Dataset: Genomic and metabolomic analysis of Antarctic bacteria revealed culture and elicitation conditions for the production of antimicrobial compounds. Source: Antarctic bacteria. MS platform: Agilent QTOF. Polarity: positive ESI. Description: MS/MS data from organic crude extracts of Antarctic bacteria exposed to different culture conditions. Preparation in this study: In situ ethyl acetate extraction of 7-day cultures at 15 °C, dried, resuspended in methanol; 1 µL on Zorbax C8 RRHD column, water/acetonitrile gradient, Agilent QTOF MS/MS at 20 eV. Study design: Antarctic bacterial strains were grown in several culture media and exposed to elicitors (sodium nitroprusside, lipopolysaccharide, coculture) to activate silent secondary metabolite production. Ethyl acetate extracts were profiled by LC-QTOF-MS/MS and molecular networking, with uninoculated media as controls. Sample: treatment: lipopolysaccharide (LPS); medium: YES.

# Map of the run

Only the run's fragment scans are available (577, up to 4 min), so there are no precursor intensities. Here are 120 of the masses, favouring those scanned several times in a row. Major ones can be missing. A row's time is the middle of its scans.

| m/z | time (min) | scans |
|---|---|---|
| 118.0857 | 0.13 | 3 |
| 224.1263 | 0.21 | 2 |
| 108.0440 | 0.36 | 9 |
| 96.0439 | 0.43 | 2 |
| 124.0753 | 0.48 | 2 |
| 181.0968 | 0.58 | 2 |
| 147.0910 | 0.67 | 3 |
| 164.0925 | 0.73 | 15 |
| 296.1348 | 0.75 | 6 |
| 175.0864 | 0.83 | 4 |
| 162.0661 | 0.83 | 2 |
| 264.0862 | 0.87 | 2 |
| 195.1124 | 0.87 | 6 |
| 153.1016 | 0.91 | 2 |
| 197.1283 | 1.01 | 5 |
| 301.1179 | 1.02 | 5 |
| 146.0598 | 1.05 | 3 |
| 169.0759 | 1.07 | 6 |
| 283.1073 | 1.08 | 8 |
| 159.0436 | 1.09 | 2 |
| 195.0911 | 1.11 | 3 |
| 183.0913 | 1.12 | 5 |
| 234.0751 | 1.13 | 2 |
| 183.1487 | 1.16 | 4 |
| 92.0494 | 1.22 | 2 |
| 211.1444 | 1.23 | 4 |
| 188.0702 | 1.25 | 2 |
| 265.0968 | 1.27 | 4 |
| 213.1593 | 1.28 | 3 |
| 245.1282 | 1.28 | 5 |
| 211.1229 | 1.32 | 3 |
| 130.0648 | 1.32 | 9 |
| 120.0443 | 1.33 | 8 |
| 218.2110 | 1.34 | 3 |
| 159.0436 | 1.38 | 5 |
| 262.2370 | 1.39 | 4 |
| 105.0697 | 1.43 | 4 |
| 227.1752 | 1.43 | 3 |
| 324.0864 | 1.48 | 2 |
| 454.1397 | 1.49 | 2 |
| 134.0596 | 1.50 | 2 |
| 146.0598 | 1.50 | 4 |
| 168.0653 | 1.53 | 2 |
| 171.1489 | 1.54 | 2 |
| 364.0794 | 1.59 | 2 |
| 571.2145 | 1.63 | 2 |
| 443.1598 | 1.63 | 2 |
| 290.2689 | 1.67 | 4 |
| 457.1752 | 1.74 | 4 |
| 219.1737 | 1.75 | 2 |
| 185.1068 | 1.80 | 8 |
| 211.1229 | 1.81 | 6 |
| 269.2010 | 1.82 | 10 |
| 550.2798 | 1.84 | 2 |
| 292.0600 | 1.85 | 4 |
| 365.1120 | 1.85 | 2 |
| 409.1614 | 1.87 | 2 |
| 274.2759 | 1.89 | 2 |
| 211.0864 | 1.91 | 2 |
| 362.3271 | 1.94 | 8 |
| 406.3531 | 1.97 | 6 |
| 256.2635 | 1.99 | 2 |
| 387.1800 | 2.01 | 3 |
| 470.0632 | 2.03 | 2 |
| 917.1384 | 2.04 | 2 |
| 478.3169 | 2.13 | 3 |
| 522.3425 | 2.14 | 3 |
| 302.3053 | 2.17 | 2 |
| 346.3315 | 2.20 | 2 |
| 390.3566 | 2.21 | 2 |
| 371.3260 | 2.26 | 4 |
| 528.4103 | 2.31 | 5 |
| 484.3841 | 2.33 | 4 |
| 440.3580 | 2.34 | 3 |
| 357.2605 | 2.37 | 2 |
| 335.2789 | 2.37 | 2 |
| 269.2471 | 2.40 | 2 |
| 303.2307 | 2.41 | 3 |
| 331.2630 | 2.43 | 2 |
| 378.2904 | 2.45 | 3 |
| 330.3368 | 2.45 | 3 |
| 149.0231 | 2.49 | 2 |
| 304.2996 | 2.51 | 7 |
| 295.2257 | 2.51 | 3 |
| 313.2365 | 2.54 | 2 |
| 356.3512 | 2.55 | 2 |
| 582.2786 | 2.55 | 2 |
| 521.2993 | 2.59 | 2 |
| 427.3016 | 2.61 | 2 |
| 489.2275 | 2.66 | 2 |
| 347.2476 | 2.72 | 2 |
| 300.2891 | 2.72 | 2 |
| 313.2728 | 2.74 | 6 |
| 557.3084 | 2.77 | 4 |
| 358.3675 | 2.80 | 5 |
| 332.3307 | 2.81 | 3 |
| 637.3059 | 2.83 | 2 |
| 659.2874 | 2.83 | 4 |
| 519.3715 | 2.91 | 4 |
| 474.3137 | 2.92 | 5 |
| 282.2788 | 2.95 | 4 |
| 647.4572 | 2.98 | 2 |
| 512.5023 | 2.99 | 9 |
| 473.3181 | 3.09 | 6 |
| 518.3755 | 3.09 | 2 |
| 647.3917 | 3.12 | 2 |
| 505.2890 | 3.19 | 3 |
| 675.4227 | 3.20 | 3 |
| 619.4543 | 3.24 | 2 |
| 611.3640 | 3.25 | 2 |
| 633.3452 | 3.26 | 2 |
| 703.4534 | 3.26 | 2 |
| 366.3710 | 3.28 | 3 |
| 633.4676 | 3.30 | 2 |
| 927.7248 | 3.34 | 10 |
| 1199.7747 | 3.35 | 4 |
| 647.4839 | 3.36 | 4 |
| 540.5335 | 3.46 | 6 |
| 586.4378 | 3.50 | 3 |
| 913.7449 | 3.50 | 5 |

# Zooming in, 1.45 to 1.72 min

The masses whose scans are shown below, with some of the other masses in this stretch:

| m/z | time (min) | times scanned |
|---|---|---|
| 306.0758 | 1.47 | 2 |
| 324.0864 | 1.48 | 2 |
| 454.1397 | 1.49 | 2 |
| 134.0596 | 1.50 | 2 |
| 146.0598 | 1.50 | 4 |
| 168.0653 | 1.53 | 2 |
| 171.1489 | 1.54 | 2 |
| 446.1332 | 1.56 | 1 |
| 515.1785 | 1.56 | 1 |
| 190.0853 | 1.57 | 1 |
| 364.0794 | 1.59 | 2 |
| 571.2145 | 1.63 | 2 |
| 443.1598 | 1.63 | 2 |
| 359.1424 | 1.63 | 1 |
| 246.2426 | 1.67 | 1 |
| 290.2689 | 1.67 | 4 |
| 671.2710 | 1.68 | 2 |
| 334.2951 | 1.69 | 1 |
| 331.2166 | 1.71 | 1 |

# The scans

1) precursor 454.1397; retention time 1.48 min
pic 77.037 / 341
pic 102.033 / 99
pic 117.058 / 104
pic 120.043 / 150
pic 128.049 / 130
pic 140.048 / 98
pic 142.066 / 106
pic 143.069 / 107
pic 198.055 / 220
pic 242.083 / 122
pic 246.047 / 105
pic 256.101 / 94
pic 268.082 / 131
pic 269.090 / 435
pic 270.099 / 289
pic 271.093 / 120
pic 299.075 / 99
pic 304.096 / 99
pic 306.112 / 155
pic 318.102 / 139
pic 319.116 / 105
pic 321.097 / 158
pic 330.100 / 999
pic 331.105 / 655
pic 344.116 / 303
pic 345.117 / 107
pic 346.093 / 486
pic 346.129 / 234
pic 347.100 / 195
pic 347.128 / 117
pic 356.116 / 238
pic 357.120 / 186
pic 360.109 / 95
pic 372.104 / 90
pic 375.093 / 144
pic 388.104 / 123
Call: Low-mass fragments fit 128.049 C9H6N+. No confident formula. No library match.

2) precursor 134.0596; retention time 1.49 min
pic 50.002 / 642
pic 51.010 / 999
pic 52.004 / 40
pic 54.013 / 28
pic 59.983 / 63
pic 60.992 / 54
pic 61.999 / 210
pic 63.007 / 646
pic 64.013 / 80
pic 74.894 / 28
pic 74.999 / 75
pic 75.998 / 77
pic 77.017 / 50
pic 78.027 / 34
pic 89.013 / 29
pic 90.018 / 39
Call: The ion is C8H8NO+. (p = 0.96).
Peak formulas, by exact mass:
  50.002: C3N+ loss of C5H8O
Ranked candidates:
  Acetaminophen, CC(=O)Nc1ccc(O)cc1 as [M+H-H2O]+ (20%)
  2-Methylbenzoxazole, Cc1nc2ccccc2o1 as [M+H]+ (4%)
  other (76%)

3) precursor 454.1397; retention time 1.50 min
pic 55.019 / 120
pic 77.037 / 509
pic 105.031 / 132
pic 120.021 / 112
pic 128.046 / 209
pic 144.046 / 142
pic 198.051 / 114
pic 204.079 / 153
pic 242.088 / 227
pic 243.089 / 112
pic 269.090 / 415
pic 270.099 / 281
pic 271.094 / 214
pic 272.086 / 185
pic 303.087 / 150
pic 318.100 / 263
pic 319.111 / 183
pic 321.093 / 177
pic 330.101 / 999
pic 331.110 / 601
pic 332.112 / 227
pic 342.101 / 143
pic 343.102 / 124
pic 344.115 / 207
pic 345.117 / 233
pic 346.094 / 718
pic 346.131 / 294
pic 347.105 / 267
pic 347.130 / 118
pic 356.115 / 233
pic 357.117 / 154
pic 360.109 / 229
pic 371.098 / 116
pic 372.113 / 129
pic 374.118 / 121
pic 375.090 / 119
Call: Low-mass fragments fit 55.019 C3H3O+. Candidate ion formulas, none certain: C17H28NO11S+, score 0.09. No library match.

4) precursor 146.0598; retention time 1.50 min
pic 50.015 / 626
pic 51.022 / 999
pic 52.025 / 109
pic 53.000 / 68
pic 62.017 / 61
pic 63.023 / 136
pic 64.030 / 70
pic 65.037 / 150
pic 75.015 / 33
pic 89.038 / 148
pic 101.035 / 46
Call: The ion is C9H8NO+. (p = 0.98).
Peak formulas, by exact mass:
  89.038: C7H5+ loss of C2H3NO
  63.023: C5H3+ loss of C4H5NO
  51.022: C4H3+ loss of C5H5NO

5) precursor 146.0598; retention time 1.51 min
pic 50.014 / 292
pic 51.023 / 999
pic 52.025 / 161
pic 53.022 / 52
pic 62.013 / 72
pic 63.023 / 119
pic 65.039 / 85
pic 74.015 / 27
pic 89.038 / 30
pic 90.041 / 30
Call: The ion is C9H8NO+. (p = 1.00).
Peak formulas, by exact mass:
  65.039: C5H5+ loss of C4H3NO
  63.023: C5H3+ loss of C4H5NO
  51.023: C4H3+ loss of C5H5NO

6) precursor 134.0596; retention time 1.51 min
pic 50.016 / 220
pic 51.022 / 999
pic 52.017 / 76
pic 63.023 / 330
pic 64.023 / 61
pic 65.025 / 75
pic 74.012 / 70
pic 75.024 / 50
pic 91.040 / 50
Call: The ion is C8H8NO+. (p = 1.00).
Peak formulas, by exact mass:
  63.023: C5H3+ loss of C3H5NO
  52.017: C3H2N+ loss of C5H6O
  51.022: C4H3+ loss of C4H5NO

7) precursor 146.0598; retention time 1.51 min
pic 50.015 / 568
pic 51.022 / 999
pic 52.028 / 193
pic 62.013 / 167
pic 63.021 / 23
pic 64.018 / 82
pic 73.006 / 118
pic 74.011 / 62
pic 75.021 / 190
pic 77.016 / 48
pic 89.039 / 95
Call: The ion is C9H8NO+. (p = 1.00).
Peak formulas, by exact mass:
  89.039: C7H5+ loss of C2H3NO
  64.018: C4H2N+ loss of C5H6O
  51.022: C4H3+ loss of C5H5NO

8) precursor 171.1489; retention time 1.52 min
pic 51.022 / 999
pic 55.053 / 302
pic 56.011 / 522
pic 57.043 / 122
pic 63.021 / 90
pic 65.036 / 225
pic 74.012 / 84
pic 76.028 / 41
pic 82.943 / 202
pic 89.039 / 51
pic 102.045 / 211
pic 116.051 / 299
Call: C9H19N2O+; most likely C9H18N2O as [M+H]+. No structure assigned. This scan alone may not settle the call. (p = 0.89).
Peak formulas, by exact mass:
  89.039: C7H5+
  63.021: C5H3+
  57.043: C2H5N2+
  56.011: C2H2NO+
  55.053: C4H7+
  51.022: C4H3+
Ranked candidates for C9H18N2O [M+H]+:
  3-Cyclohexyl-1,1-dimethylurea, CN(C)C(=O)NC1CCCCC1 (41%)
  other (59%)

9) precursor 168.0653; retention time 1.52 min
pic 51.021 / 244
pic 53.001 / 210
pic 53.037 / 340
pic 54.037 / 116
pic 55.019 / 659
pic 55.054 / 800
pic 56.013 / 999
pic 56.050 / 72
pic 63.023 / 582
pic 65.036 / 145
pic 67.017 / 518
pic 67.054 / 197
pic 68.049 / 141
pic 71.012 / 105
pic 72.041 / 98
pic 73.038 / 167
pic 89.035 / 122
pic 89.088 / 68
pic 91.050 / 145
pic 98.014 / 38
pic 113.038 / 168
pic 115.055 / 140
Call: C8H10NO3+; most likely C8H9NO3 as [M+H]+. No structure assigned. (p = 0.97).
Peak formulas, by exact mass:
  71.012: C3H3O2+ loss of C5H7NO
  68.049: C4H6N+
  67.054: C5H7+
  67.017: C4H3O+
  63.023: C5H3+
  56.050: C3H6N+
  56.013: C2H2NO+
  55.054: C4H7+
  55.019: C3H3O+
  53.037: C4H5+
  53.001: C3HO+

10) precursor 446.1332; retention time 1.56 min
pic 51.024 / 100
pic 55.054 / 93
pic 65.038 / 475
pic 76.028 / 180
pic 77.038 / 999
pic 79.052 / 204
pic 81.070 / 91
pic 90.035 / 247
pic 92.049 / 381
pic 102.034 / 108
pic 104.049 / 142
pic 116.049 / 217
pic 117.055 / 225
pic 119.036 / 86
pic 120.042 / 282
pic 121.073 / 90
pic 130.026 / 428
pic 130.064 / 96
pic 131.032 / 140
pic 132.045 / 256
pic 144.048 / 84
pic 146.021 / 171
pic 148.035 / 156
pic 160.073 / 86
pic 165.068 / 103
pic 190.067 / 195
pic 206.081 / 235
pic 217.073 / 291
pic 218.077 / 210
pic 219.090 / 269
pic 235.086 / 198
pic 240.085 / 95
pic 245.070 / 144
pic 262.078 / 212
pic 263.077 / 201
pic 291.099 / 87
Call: Low-mass fragments fit 116.049 C8H6N+, 102.034 C7H4N+, 81.070 C6H9+, 55.054 C4H7+, 51.024 C4H3+. No confident formula. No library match.

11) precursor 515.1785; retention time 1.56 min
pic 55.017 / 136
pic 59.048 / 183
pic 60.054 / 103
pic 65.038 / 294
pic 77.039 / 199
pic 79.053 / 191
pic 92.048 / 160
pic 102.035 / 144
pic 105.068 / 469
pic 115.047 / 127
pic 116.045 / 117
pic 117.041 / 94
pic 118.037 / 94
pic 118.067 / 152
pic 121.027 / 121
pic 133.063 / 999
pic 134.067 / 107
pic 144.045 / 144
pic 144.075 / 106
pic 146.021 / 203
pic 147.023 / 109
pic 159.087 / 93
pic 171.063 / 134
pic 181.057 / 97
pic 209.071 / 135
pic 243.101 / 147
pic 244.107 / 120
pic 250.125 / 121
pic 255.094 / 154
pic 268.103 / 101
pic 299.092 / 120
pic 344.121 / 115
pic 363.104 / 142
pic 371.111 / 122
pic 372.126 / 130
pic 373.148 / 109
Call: Precursor ion composition C20H30F3N2O10+; no structure assigned.
Peak formulas, by exact mass:
  268.103: C9H18NO8+
  146.021: C6H3F3N+
  133.063: C9H9O+
  121.027: C7H5O2+
  118.067: C5H9FNO+
  115.047: C2H6F3N2+
  105.068: C8H9+
  92.048: C6H6N+
  79.053: C6H7+
  59.048: C3H7O+
  55.017: C3H3O+

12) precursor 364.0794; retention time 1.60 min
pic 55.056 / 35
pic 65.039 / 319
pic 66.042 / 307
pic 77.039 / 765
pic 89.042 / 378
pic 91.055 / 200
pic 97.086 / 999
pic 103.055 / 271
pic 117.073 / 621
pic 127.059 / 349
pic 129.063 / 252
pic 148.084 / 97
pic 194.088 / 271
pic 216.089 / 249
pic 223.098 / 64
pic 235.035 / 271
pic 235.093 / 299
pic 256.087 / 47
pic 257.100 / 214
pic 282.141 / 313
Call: Best ion formula, uncertain: C18H15NNaO6+. This ion alone may not settle the call.

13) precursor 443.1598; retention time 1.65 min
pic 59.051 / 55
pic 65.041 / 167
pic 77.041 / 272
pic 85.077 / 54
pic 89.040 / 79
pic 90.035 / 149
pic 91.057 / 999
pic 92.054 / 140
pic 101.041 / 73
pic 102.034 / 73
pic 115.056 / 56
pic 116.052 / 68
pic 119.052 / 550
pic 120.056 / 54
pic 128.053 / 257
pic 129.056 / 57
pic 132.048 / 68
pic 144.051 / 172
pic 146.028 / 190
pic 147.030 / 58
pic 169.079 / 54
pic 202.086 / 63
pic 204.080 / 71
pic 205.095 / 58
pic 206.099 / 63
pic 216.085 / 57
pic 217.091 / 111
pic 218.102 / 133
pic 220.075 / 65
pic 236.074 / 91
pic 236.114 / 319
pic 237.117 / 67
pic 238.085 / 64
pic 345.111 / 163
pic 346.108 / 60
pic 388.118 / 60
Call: Neutral losses: C12H20O10 to 119.052. Low-mass fragments fit 102.034 C7H4N+, 85.077 C4H9N2+. No confident formula. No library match.

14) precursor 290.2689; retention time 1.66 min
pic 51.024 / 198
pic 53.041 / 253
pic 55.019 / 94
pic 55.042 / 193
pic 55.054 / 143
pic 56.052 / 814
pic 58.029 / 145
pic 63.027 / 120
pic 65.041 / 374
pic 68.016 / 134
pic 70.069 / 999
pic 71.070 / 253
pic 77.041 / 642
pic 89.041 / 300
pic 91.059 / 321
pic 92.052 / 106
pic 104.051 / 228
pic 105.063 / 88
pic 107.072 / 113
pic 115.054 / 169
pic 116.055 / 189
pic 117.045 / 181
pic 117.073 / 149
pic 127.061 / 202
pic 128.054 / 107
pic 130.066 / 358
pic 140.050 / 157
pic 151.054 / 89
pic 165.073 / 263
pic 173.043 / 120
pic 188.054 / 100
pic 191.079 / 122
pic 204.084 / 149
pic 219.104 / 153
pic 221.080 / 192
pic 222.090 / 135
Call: The ion is C16H36NO3+. This scan alone may not settle the call. Much of the strong signal is not assigned to this ion.

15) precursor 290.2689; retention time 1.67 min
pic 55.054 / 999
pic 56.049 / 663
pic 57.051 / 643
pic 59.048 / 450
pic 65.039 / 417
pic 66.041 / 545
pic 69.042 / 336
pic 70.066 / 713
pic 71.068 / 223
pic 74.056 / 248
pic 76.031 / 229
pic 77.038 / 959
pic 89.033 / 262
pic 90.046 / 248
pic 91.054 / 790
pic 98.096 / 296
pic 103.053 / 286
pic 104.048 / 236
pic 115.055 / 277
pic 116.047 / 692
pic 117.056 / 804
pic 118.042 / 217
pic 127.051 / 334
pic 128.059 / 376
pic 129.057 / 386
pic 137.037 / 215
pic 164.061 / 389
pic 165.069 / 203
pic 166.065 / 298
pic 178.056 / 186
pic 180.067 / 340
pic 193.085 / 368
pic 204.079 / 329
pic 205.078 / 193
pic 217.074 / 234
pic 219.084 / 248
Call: Best ion formula, uncertain: C16H36NO3+. This scan alone may not settle the call.

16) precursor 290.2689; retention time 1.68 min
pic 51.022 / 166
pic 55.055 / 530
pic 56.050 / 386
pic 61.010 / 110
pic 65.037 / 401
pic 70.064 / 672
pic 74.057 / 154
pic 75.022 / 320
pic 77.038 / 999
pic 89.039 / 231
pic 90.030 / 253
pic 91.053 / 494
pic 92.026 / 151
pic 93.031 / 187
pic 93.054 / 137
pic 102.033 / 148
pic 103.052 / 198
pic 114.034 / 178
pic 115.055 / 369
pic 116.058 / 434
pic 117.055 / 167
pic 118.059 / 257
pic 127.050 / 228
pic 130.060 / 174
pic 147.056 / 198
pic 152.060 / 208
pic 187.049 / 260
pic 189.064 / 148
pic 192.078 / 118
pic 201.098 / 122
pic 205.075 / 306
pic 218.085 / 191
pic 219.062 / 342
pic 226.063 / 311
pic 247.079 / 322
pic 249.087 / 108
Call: Best ion formula, uncertain: C16H36NO3+. This scan alone may not settle the call.

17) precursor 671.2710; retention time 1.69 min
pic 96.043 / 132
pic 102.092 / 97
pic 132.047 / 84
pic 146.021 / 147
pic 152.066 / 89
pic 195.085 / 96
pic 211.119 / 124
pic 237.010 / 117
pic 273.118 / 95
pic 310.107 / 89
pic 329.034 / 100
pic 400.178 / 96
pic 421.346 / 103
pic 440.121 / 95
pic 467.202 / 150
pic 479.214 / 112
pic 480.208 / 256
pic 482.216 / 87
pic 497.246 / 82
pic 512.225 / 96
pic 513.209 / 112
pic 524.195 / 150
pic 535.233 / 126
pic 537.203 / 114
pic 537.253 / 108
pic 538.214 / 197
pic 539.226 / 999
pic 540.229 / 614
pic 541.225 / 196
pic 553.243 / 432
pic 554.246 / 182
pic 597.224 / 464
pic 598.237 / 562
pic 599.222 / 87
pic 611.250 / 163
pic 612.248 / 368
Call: Neutral losses: C2H4O2 to 611.250, C5H8O4 to 539.226. Low-mass fragments fit 102.092 C5H12NO+. No confident formula. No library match.

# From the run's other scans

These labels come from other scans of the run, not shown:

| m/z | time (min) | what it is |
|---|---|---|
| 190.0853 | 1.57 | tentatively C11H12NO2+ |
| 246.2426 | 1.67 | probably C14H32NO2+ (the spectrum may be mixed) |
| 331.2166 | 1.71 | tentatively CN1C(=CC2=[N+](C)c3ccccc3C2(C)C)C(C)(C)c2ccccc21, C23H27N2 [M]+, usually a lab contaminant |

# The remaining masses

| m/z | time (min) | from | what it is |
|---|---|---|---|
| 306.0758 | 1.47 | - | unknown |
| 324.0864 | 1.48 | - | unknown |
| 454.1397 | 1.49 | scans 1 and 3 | unknown |
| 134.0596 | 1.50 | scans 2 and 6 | C8H8NO+ |
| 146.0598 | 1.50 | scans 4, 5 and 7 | C9H8NO+ |
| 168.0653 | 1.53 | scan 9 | probably C8H9NO3 [M+H]+ |
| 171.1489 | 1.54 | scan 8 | probably C9H18N2O [M+H]+ |
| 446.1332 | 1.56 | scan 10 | unknown |
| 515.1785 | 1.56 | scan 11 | C20H30F3N2O10+ |
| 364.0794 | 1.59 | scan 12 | tentatively C18H15NNaO6+ |
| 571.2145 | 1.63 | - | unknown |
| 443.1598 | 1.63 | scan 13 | unknown |
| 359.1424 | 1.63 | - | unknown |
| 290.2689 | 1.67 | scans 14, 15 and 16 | probably C16H36NO3+ (the spectrum may be mixed) |
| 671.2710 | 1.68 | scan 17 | unknown |
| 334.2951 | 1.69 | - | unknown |